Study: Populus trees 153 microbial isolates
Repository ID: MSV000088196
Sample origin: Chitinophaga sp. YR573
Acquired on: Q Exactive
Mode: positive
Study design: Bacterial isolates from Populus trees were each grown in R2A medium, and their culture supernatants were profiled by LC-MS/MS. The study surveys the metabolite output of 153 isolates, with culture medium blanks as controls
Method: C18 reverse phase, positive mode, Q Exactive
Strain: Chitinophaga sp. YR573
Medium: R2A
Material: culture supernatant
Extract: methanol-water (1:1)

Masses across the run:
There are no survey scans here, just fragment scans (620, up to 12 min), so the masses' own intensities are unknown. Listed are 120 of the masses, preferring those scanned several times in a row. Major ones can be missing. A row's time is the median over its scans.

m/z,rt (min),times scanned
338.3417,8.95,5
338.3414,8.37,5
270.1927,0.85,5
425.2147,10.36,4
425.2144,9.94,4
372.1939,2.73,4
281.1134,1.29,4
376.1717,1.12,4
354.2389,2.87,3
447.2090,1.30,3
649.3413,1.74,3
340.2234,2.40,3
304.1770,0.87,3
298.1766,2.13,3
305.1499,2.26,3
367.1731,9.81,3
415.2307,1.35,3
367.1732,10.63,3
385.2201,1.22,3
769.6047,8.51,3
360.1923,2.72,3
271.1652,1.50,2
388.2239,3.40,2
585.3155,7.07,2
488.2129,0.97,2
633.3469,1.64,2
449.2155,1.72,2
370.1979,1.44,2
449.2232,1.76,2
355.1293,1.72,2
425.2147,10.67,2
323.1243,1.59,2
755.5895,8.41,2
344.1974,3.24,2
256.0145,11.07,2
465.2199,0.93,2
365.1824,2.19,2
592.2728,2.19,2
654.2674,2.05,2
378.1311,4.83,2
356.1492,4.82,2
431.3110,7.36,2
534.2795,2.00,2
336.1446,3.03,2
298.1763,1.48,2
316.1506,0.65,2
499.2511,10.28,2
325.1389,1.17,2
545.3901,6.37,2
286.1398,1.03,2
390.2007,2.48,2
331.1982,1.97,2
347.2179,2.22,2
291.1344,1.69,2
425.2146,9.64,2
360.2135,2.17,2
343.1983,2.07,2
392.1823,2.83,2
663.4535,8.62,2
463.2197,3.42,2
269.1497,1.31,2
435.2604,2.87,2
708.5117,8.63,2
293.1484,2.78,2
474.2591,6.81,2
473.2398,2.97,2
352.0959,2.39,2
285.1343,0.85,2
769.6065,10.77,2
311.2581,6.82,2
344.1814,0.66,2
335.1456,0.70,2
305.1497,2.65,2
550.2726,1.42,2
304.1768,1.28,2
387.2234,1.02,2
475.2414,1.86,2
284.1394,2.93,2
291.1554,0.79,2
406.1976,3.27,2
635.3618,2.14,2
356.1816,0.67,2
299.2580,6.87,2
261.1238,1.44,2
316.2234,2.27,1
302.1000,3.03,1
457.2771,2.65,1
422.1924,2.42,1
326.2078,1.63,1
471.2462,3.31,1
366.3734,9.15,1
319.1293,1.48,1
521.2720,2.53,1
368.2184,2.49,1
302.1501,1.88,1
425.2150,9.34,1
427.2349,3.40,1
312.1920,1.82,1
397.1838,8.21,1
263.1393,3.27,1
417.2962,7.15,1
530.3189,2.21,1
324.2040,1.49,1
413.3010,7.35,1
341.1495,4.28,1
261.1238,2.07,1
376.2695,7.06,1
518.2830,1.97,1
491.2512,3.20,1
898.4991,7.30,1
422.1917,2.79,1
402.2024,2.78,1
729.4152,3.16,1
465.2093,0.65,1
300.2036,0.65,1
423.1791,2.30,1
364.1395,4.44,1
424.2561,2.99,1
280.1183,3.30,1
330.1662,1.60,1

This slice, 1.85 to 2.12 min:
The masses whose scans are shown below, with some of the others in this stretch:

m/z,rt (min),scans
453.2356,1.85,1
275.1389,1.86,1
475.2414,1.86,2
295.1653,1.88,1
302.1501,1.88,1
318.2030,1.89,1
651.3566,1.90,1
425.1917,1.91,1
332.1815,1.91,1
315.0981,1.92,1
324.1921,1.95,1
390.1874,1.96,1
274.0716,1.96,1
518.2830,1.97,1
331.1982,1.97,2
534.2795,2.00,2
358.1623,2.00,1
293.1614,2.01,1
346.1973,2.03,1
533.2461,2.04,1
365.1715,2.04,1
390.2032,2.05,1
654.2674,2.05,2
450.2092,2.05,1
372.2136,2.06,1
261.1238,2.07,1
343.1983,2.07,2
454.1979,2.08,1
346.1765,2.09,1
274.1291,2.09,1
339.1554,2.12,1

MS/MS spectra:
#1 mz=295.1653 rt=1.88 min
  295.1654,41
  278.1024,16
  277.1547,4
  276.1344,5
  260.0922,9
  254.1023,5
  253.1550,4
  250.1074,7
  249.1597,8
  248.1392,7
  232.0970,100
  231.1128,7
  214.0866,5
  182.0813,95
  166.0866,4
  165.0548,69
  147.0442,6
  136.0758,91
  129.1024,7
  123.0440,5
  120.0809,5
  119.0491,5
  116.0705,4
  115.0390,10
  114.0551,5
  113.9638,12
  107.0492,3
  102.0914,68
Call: [M+H]+ of C15H22N2O4; a weak lead is H-Tyr-Leu-OH, CC(C)CC(NC(=O)C(N)Cc1ccc(O)cc1)C(=O)O or something close to it.
Peak assignments:
102.0914: C5H12NO+ (C10H11NO3 lost)
114.0551: C5H8NO2+ (C10H15NO2 lost)
115.0390: C5H7O3+ (C10H16N2O lost)
119.0491: C8H7O+ (C7H16N2O3 lost)
120.0809: C8H10N+ (C7H13NO4 lost)
123.0440: C7H7O2+ (C8H16N2O2 lost)
129.1024: C6H13N2O+ (C9H10O3 lost)
136.0758: C8H10NO+ (C7H13NO3 lost)
147.0442: C9H7O2+ (C6H16N2O2 lost)
165.0548: C9H9O3+ (C6H14N2O lost)
182.0813: C9H12NO3+ (C6H11NO lost)
214.0866: C13H12NO2+
231.1128: C13H15N2O2+
232.0970: C13H14NO3+
249.1597: C14H21N2O2+ (CH2O2 lost)
250.1074: C13H16NO4+ (C2H7N lost)
295.1654: C15H23N2O4+ (precursor)

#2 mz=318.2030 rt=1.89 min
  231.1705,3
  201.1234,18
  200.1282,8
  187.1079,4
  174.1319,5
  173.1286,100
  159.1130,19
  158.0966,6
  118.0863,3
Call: Level 3: related to the [M+H]+ ion of Leucylvaline, CC(C)CC(N)C(=O)NC(C(=O)O)C(C)C, with +C3H5NO2 (+87.0320 Da). 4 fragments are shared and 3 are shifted. Likely C14H27N3O5, observed as [M+H]+. The link is tentative.
Peak assignments:
118.0863: C5H12NO2+
159.1130: C7H15N2O2+ (C7H13NO3 lost)
173.1286: C8H17N2O2+ (C6H11NO3 lost)
231.1705: C11H23N2O3+ (C3H5NO2 lost)

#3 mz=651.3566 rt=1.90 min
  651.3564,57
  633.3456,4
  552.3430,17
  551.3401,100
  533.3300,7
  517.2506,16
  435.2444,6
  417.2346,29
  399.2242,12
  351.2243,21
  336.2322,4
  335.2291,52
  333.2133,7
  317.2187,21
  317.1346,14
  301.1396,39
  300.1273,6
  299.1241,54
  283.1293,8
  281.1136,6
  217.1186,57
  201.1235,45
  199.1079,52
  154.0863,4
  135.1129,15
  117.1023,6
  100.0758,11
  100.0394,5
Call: Likely formula C27H50N6O12 ([M+H]+, ion C27H51N6O12+).
Peak assignments:
100.0394: C4H6NO2+
100.0758: C5H10NO+
117.1023: C5H13N2O+
135.1129: C5H15N2O2+
154.0863: C8H12NO2+
199.1079: C9H15N2O3+
201.1235: C9H17N2O3+
217.1186: C9H17N2O4+
281.1136: C13H17N2O5+
283.1293: C13H19N2O5+
299.1241: C13H19N2O6+
301.1396: C13H21N2O6+
317.1346: C13H21N2O7+
317.2187: C14H29N4O4+
333.2133: C14H29N4O5+
335.2291: C14H31N4O5+
351.2243: C14H31N4O6+
435.2444: C18H35N4O8+
517.2506: C22H37N4O10+ (C5H14N2O2 lost)
551.3401: C23H47N6O9+ (C4H4O3 lost)
633.3456: C27H49N6O11+ (H2O lost)
651.3564: C27H51N6O12+ (precursor)

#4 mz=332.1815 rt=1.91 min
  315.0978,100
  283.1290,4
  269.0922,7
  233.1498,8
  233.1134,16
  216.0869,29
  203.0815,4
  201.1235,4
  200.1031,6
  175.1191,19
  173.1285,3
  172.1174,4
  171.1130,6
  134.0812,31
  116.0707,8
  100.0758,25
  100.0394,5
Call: Ion formula probably C14H26N3O6+.

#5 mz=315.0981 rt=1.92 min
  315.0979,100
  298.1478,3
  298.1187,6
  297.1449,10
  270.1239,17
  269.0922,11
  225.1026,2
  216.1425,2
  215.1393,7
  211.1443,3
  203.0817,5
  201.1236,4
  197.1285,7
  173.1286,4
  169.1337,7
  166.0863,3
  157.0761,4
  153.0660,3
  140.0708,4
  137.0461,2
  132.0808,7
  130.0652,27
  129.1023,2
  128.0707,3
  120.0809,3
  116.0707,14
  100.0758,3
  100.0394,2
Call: Ion formula probably C16H15N2O5+. Another ion of the same compound would help confirm this.

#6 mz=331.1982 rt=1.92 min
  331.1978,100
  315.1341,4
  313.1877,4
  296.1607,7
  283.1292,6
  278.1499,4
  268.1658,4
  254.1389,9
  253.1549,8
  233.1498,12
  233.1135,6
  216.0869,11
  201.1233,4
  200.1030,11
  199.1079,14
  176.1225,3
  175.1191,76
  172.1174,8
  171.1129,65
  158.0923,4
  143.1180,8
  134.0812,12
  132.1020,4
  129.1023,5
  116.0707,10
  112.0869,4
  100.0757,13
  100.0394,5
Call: Likely formula C14H26N4O5 ([M+H]+, ion C14H27N4O5+).
Peak assignments:
100.0394: C4H6NO2+
100.0757: C5H10NO+
112.0869: C5H10N3+
116.0707: C5H10NO2+
129.1023: C6H13N2O+
132.1020: C6H14NO2+ (C8H13N3O3 lost)
134.0812: C5H12NO3+ (C9H15N3O2 lost)
143.1180: C7H15N2O+ (C7H12N2O4 lost)
158.0923: C6H12N3O2+ (C8H15NO3 lost)
171.1129: C8H15N2O2+ (C6H12N2O3 lost)
175.1191: C6H15N4O2+ (C8H12O3 lost)
199.1079: C9H15N2O3+ (C5H12N2O2 lost)
200.1030: C8H14N3O3+ (C6H13NO2 lost)
201.1233: C9H17N2O3+ (C5H10N2O2 lost)
216.0869: C9H14NO5+ (C5H13N3 lost)
233.1135: C9H17N2O5+ (C5H10N2 lost)
233.1498: C10H21N2O4+ (C4H6N2O lost)
253.1549: C13H21N2O3+ (CH6N2O2 lost)
254.1389: C13H20NO4+ (CH7N3O lost)
268.1658: C13H22N3O3+ (CH5NO2 lost)
278.1499: C14H20N3O3+ (2 H2O + NH3 lost)
296.1607: C14H22N3O4+ (H2O + NH3 lost)
313.1877: C14H25N4O4+ (H2O lost)
331.1978: C14H27N4O5+ (precursor)

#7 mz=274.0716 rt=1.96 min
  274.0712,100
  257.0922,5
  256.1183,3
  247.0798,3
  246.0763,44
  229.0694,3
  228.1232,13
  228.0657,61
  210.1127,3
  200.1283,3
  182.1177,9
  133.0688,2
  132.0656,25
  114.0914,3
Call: Likely formula C14H11NO5 ([M+H]+, ion C14H12NO5+).
Peak assignments:
228.0657: C13H10NO3+ (CH2O2 lost)
246.0763: C13H12NO4+ (CO lost)
274.0712: C14H12NO5+ (precursor)

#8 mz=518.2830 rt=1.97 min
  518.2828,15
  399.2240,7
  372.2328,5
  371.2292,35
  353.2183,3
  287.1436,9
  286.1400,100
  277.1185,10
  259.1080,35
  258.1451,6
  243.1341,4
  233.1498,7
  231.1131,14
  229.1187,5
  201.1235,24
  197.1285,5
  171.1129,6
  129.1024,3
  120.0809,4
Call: Likely formula C22H39N5O9 ([M+H]+, ion C22H40N5O9+).
Peak assignments:
120.0809: C8H10N+
171.1129: C8H15N2O2+
197.1285: C10H17N2O2+
201.1235: C9H17N2O3+
229.1187: C10H17N2O4+
231.1131: C13H15N2O2+
233.1498: C10H21N2O4+
258.1451: C11H20N3O4+
259.1080: C14H15N2O3+
277.1185: C14H17N2O4+
286.1400: C12H20N3O5+
399.2240: C18H31N4O6+ (C4H9NO3 lost)
518.2828: C22H40N5O9+ (precursor)

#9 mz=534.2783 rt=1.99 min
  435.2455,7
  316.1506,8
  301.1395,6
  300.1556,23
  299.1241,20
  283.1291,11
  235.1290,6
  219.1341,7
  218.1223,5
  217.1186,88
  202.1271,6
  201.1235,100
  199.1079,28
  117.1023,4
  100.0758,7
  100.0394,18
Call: Low-mass fragments fit 100.0758 C5H10NO+, 100.0394 C4H6NO2+. No formula scored well. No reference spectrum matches.

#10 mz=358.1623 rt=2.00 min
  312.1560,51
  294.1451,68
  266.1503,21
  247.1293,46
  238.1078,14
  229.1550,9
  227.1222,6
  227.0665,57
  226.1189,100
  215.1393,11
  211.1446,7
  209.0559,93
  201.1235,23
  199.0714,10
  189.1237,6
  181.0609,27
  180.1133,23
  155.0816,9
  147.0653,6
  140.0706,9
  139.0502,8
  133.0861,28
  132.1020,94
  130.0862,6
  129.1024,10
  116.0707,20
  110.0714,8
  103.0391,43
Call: Likely formula C15H23N3O7 ([M+H]+, ion C15H24N3O7+).
Peak assignments:
103.0391: C4H7O3+
110.0714: C5H8N3+
116.0707: C5H10NO2+
129.1024: C6H13N2O+
130.0862: C6H12NO2+
132.1020: C6H14NO2+
133.0861: C6H13O3+
139.0502: C6H7N2O2+
140.0706: C7H10NO2+
147.0653: C6H11O4+
155.0816: C7H11N2O2+
180.1133: C9H14N3O+ (C6H10O6 lost)
181.0609: C8H9N2O3+ (C7H15NO4 lost)
189.1237: C8H17N2O3+ (C7H7NO4 lost)
199.0714: C8H11N2O4+ (C7H13NO3 lost)
201.1235: C9H17N2O3+ (C6H7NO4 lost)
209.0559: C9H9N2O4+ (C6H15NO3 lost)
211.1446: C11H19N2O2+ (C4H5NO5 lost)
215.1393: C10H19N2O3+ (C5H5NO4 lost)
226.1189: C10H16N3O3+ (C5H8O4 lost)
227.0665: C9H11N2O5+ (C6H13NO2 lost)
229.1550: C11H21N2O3+ (C4H3NO4 lost)
238.1078: C12H16NO4+ (C3H8N2O3 lost)
247.1293: C10H19N2O5+ (C5H5NO2 lost)
266.1503: C13H20N3O3+ (C2H4O4 lost)
294.1451: C14H20N3O4+ (CH2O2 + H2O lost)
312.1560: C14H22N3O5+ (CH2O2 lost)

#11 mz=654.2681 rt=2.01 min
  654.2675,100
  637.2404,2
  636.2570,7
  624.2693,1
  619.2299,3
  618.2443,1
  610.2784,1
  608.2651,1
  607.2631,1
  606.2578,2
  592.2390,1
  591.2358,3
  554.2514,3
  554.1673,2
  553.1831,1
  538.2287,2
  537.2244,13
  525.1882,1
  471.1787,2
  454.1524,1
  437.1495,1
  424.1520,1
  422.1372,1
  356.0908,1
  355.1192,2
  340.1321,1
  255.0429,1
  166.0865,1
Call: Ion C31H37FN7O8+; neutral C31H36FN7O8, RDBE 17; structure open.
Peak assignments:
166.0865: C9H12NO2+
454.1524: C22H21FN5O5+
553.1831: C26H26FN6O7+ (C5H11NO lost)
554.1673: C26H25FN5O8+ (C5H12N2 lost)
591.2358: C30H32FN6O6+ (CH5NO2 lost)
606.2578: C31H36N5O8+ (HFN2 lost)
608.2651: C30H35FN7O6+ (CH2O2 lost)
610.2784: C30H37FN7O6+ (CO2 lost)
619.2299: C31H32FN6O7+ (H2O + NH3 lost)
636.2570: C31H35FN7O7+ (H2O lost)
637.2404: C31H34FN6O8+ (NH3 lost)
654.2675: C31H37FN7O8+ (precursor)

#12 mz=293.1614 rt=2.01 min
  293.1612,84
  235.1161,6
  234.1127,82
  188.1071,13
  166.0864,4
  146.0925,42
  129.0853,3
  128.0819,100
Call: Ranked ion formulas (unconfirmed): C14H21N4O3+ 0.87. Top candidate: [M+H]+ of C14H20N4O3. If C14H21N4O3+: assigned product ions: 234.1127 C13H16NO3+, 188.1071 C12H14NO+, 146.0925 C5H12N3O2+, 128.0819 C5H10N3O+. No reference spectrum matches.

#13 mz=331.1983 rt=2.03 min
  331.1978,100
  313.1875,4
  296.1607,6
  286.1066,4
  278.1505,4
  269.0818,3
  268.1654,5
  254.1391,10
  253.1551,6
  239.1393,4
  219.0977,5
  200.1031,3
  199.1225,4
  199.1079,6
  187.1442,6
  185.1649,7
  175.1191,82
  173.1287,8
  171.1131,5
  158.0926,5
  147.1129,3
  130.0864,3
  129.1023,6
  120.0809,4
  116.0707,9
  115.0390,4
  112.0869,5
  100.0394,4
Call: Likely formula C14H26N4O5 ([M+H]+, ion C14H27N4O5+).
Peak assignments:
100.0394: C4H6NO2+
112.0869: C5H10N3+
115.0390: C5H7O3+
116.0707: C5H10NO2+
120.0809: C8H10N+
129.1023: C6H13N2O+
147.1129: C6H15N2O2+ (C8H12N2O3 lost)
158.0926: C6H12N3O2+ (C8H15NO3 lost)
171.1131: C8H15N2O2+ (C6H12N2O3 lost)
173.1287: C8H17N2O2+ (C6H10N2O3 lost)
175.1191: C6H15N4O2+ (C8H12O3 lost)
185.1649: C10H21N2O+ (C4H6N2O4 lost)
187.1442: C9H19N2O2+ (C5H8N2O3 lost)
199.1079: C9H15N2O3+ (C5H12N2O2 lost)
199.1225: C13H15N2+
219.0977: C8H15N2O5+ (C6H12N2 lost)
239.1393: C12H19N2O3+ (C2H8N2O2 lost)
253.1551: C13H21N2O3+ (CH6N2O2 lost)
254.1391: C13H20NO4+ (CH7N3O lost)
268.1654: C13H22N3O3+ (CH5NO2 lost)
278.1505: C14H20N3O3+ (2 H2O + NH3 lost)
296.1607: C14H22N3O4+ (H2O + NH3 lost)
313.1875: C14H25N4O4+ (H2O lost)
331.1978: C14H27N4O5+ (precursor)

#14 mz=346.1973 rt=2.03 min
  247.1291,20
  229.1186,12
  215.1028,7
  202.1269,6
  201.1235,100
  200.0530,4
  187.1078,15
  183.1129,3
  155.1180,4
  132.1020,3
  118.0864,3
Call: Likely formula C15H27N3O6 ([M+H]+, ion C15H28N3O6+).
Peak assignments:
155.1180: C8H15N2O+ (C7H13NO5 lost)
187.1078: C8H15N2O3+ (C7H13NO3 lost)
201.1235: C9H17N2O3+ (C6H11NO3 lost)
215.1028: C9H15N2O4+ (C6H13NO2 lost)
229.1186: C10H17N2O4+ (C5H11NO2 lost)
247.1291: C10H19N2O5+ (C5H9NO lost)
Possible structures for C15H27N3O6 [M+H]+ (probability):
Asp-Ile-Val, CCC(C)C(NC(=O)C(N)CC(=O)O)C(=O)NC(C(=O)O)C(C)C 0.04
Asp-Leu-Val, CC(C)CC(NC(=O)C(N)CC(=O)O)C(=O)NC(C(=O)O)C(C)C 0.03
Leu-Asp-Val, CC(C)CC(N)C(=O)NC(CC(=O)O)C(=O)NC(C(=O)O)C(C)C 0.03
not listed 0.90

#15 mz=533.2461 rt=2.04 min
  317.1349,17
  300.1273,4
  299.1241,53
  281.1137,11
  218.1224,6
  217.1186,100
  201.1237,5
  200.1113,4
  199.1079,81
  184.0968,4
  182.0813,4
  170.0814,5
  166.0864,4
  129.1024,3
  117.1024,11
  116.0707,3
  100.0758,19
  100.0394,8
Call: Low-mass fragments fit 170.0814 C8H12NO3+, 117.1024 C5H13N2O+, 100.0758 C5H10NO+, 100.0394 C4H6NO2+. Ranked ion formulas (unconfirmed): C22H37N4O11+ 0.45. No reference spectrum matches.

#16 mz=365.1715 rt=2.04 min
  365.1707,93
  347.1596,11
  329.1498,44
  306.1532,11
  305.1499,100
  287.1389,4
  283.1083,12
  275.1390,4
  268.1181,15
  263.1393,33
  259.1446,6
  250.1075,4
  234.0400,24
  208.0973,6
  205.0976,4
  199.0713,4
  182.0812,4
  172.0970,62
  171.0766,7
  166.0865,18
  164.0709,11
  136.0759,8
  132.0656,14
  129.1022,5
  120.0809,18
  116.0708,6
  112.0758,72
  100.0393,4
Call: Ion formula probably C18H25N2O6+. A better scan would help confirm this.
Peak assignments:
100.0393: C4H6NO2+
112.0758: C6H10NO+
116.0708: C5H10NO2+
120.0809: C8H10N+
129.1022: C6H13N2O+
132.0656: C5H10NO3+
136.0759: C8H10NO+
164.0709: C9H10NO2+
166.0865: C9H12NO2+ (C9H13NO4 lost)
171.0766: C7H11N2O3+ (C11H14O3 lost)
172.0970: C8H14NO3+ (C10H11NO3 lost)
182.0812: C9H12NO3+ (C9H13NO3 lost)
205.0976: C11H13N2O2+ (C7H12O4 lost)
208.0973: C11H14NO3+ (C7H11NO3 lost)
234.0400: C11H8NO5+ (C7H17NO lost)
250.1075: C13H16NO4+ (C5H9NO2 lost)
259.1446: C15H19N2O2+ (C3H6O4 lost)
263.1393: C14H19N2O3+ (C4H6O3 lost)
268.1181: C13H18NO5+ (C5H7NO lost)
283.1083: C16H15N2O3+
287.1389: C16H19N2O3+ (C2H6O3 lost)
305.1499: C16H21N2O4+ (C2H4O2 lost)
329.1498: C18H21N2O4+ (2 H2O lost)
347.1596: C18H23N2O5+ (H2O lost)
365.1707: C18H25N2O6+ (precursor)

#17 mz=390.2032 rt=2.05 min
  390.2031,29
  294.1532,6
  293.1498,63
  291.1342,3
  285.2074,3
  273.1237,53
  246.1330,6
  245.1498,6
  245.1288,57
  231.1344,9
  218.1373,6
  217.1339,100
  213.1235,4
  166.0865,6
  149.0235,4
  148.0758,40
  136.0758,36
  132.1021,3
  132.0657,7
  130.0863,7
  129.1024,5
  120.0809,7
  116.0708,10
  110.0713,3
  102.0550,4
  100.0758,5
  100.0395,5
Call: Likely formula C20H27N3O5 ([M+H]+, ion C20H28N3O5+).
Peak assignments:
100.0395: C4H6NO2+
100.0758: C5H10NO+
102.0550: C4H8NO2+
116.0708: C5H10NO2+
120.0809: C8H10N+
129.1024: C6H13N2O+
130.0863: C6H12NO2+
132.0657: C5H10NO3+
136.0758: C8H10NO+
148.0758: C9H10NO+
149.0235: C8H5O3+
166.0865: C9H12NO2+
213.1235: C10H17N2O3+ (C10H11NO2 lost)
217.1339: C13H17N2O+ (C7H11NO4 lost)
231.1344: C10H19N2O4+ (C10H9NO lost)
245.1288: C14H17N2O2+ (C6H11NO3 lost)
245.1498: C11H21N2O4+ (C9H7NO lost)
273.1237: C15H17N2O3+ (C5H11NO2 lost)
293.1498: C15H21N2O4+ (C5H7NO lost)
390.2031: C20H28N3O5+ (precursor)

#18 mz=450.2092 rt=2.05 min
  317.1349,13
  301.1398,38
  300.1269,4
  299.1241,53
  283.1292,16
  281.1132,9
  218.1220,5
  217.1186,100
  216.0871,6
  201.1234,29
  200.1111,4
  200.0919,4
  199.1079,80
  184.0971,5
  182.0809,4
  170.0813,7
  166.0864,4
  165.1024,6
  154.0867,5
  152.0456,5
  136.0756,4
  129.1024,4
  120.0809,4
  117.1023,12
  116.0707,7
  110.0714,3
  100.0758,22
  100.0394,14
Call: Low-mass fragments fit 170.0813 C8H12NO3+, 165.1024 C9H13N2O+, 154.0867 C8H12NO2+, 117.1023 C5H13N2O+, 116.0707 C5H10NO2+, 100.0758 C5H10NO+, 100.0394 C4H6NO2+. Ranked ion formulas (unconfirmed): C18H32N3O10+ 0.21. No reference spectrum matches.

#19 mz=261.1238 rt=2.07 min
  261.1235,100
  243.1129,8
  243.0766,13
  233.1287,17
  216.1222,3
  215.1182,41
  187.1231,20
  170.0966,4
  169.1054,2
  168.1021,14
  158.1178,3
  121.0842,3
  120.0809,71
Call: Likely cyclo(-L-Phe-D-6-Hyp), O=C1C(Cc2ccccc2)N=C(O)C2(O)CCCN12 or a close isomer (C14H16N2O3, [M+H]+). Likely class: Carboxylic acids and derivatives.
Peak assignments:
120.0809: C8H10N+ (C6H7NO3 lost)
168.1021: C9H14NO2+ (C5H3NO lost)
170.0966: C12H12N+ (C2H5NO3 lost)
187.1231: C12H15N2+ (C2H2O3 lost)
215.1182: C13H15N2O+ (CH2O2 lost)
233.1287: C13H17N2O2+ (CO lost)
243.1129: C14H15N2O2+ (H2O lost)
261.1235: C14H17N2O3+ (precursor)

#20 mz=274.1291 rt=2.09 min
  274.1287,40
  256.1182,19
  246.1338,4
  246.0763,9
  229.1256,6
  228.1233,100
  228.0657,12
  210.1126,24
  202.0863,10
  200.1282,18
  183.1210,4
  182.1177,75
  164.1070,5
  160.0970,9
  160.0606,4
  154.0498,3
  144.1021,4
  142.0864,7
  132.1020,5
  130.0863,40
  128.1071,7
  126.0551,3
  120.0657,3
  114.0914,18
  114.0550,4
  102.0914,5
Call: Likely formula C12H19NO6 ([M+H]+, ion C12H20NO6+).
Peak assignments:
102.0914: C5H12NO+ (C7H8O5 lost)
114.0914: C6H12NO+ (C6H8O5 lost)
128.1071: C7H14NO+ (C5H6O5 lost)
130.0863: C6H12NO2+ (C6H8O4 lost)
132.1020: C6H14NO2+ (C6H6O4 lost)
142.0864: C7H12NO2+ (C5H8O4 lost)
144.1021: C7H14NO2+ (C5H6O4 lost)
160.0606: C6H10NO4+ (C6H10O2 lost)
160.0970: C7H14NO3+ (C5H6O3 lost)
164.1070: C10H14NO+ (C2H6O5 lost)
182.1177: C10H16NO2+ (C2H4O4 lost)
200.1282: C10H18NO3+ (C2H2O3 lost)
202.0863: C12H12NO2+
210.1126: C11H16NO3+ (CH2O2 + H2O lost)
228.1233: C11H18NO4+ (CH2O2 lost)
246.1338: C11H20NO5+ (CO lost)
256.1182: C12H18NO5+ (H2O lost)
274.1287: C12H20NO6+ (precursor)

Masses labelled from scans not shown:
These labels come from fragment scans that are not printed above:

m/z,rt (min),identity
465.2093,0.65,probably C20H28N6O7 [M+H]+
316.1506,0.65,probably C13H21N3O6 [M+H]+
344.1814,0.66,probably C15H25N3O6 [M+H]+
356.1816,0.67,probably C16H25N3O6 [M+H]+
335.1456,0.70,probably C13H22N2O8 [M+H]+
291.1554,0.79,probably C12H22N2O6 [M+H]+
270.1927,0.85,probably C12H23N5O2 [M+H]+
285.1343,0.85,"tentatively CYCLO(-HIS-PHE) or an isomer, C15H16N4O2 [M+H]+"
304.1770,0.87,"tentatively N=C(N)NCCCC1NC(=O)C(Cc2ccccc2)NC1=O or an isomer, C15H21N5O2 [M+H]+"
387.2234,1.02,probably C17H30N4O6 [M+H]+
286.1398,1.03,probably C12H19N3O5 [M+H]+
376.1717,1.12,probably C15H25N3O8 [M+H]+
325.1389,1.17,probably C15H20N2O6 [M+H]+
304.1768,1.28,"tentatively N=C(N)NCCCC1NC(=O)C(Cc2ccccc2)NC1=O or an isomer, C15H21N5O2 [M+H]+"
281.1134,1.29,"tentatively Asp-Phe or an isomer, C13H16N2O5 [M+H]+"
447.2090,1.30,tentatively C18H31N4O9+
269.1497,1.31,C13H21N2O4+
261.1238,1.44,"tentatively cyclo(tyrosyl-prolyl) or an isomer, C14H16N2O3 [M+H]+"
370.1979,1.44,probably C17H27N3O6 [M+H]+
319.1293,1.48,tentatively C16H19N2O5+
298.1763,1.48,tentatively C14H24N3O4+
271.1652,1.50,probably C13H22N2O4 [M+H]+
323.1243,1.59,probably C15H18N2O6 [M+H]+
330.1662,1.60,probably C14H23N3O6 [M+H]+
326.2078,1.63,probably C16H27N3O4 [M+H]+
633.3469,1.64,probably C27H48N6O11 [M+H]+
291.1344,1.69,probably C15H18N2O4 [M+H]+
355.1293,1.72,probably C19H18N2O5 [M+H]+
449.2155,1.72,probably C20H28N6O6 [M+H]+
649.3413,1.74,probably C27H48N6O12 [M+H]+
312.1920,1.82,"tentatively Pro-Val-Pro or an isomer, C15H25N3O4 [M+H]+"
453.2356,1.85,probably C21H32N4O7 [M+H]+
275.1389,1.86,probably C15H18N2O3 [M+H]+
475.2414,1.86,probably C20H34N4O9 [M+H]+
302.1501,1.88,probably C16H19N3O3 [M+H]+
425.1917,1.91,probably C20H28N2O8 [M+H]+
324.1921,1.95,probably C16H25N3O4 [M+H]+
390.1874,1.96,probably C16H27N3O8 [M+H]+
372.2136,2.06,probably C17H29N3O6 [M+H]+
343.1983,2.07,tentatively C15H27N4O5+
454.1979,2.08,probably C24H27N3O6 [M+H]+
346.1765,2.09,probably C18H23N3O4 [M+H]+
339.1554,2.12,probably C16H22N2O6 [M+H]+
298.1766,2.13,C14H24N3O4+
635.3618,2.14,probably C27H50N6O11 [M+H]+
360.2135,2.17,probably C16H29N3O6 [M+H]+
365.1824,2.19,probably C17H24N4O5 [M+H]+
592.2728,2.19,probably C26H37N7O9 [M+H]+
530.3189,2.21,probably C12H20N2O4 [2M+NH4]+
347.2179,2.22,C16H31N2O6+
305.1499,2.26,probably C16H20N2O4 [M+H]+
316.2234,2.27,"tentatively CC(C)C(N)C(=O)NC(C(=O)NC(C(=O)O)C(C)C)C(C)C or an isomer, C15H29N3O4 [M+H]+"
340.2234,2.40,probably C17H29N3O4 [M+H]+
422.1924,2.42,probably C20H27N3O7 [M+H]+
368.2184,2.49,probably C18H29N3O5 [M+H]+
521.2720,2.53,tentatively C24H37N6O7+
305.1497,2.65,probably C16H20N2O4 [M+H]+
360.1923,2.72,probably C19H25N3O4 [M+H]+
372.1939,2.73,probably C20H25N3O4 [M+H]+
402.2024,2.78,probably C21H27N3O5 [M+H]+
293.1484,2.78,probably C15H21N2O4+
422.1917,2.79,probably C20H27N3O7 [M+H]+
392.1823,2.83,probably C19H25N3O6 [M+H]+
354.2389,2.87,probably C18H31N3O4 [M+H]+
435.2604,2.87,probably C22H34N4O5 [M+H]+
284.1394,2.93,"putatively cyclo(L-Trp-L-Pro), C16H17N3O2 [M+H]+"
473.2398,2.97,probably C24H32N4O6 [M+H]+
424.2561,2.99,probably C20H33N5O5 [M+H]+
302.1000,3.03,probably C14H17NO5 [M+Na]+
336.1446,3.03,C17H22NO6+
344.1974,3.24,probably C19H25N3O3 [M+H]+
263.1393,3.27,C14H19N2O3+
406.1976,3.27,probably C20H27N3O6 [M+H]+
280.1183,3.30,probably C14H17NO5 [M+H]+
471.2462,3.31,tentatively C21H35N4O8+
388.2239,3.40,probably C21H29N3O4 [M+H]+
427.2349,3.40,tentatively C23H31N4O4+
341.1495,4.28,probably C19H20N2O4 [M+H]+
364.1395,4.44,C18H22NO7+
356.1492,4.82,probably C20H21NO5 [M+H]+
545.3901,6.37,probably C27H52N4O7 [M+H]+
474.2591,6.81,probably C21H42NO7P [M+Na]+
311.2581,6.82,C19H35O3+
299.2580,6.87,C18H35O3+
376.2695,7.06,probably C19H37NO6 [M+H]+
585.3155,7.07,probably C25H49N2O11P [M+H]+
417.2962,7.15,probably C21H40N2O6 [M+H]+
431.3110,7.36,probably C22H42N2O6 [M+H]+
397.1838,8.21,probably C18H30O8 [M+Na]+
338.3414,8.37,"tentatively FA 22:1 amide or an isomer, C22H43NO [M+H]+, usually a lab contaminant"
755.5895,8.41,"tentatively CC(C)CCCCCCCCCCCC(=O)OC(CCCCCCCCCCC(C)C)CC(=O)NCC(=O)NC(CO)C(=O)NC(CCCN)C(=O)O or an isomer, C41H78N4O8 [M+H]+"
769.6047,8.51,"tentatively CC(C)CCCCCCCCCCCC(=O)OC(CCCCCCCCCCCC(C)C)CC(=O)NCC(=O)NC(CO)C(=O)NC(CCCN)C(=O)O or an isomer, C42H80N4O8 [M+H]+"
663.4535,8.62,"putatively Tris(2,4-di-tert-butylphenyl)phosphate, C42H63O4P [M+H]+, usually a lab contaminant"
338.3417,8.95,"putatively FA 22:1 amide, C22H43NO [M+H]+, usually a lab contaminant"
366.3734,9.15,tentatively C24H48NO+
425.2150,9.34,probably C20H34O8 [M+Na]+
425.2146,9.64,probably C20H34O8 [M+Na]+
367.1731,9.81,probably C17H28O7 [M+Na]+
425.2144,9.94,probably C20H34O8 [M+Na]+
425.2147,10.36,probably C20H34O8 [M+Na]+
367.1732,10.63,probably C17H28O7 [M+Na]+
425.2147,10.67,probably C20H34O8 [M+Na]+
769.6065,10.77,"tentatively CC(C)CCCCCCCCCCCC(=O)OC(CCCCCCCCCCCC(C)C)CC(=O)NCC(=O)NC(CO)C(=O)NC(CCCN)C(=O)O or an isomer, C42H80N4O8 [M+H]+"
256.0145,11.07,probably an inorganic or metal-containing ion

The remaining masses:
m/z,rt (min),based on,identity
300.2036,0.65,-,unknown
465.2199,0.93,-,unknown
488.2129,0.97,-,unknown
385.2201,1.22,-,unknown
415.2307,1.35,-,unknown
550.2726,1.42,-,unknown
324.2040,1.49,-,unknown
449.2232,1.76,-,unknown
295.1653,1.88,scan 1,"tentatively H-Tyr-Leu-OH or an isomer, C15H22N2O4 [M+H]+"
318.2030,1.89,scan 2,probably C14H27N3O5 [M+H]+
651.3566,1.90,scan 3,probably C27H50N6O12 [M+H]+
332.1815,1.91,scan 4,tentatively C14H26N3O6+
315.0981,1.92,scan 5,tentatively C16H15N2O5+
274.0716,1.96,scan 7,probably C14H11NO5 [M+H]+
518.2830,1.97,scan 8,probably C22H39N5O9 [M+H]+
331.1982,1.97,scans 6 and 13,probably C14H26N4O5 [M+H]+
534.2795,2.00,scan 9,unknown
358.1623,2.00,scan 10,probably C15H23N3O7 [M+H]+
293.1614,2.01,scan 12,unknown
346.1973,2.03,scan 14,probably C15H27N3O6 [M+H]+
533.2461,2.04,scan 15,unknown
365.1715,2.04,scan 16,tentatively C18H25N2O6+
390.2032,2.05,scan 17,probably C20H27N3O5 [M+H]+
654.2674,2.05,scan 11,C31H37FN7O8+
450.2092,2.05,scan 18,unknown
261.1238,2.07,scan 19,"likely cyclo(-L-Phe-D-6-Hyp) or an isomer, C14H16N2O3 [M+H]+"
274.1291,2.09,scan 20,probably C12H19NO6 [M+H]+
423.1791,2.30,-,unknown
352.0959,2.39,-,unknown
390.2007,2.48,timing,probably [M+Na]+ of the molecule that gives 368.2184 (C18H29N3O5)
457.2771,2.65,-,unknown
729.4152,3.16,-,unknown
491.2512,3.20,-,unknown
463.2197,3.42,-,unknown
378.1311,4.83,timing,probably [M+Na]+ of the molecule that gives 356.1492 (C20H21NO5)
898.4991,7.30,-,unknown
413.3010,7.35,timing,probably [M+H-H2O]+ of the molecule that gives 431.3110 (C22H42N2O6)
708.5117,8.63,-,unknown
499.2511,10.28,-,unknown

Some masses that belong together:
- At 2.49 min, 2 masses probably come from one molecule, C18H29N3O5: 368.2184 [M+H]+ and 390.2007 [M+Na]+.
- At 4.82 min, 2 masses probably come from one molecule, C20H21NO5: 356.1492 [M+H]+ and 378.1311 [M+Na]+.
- At 7.36 min, 2 masses probably come from one molecule, C22H42N2O6: 431.3110 [M+H]+ and 413.3010 [M+H-H2O]+.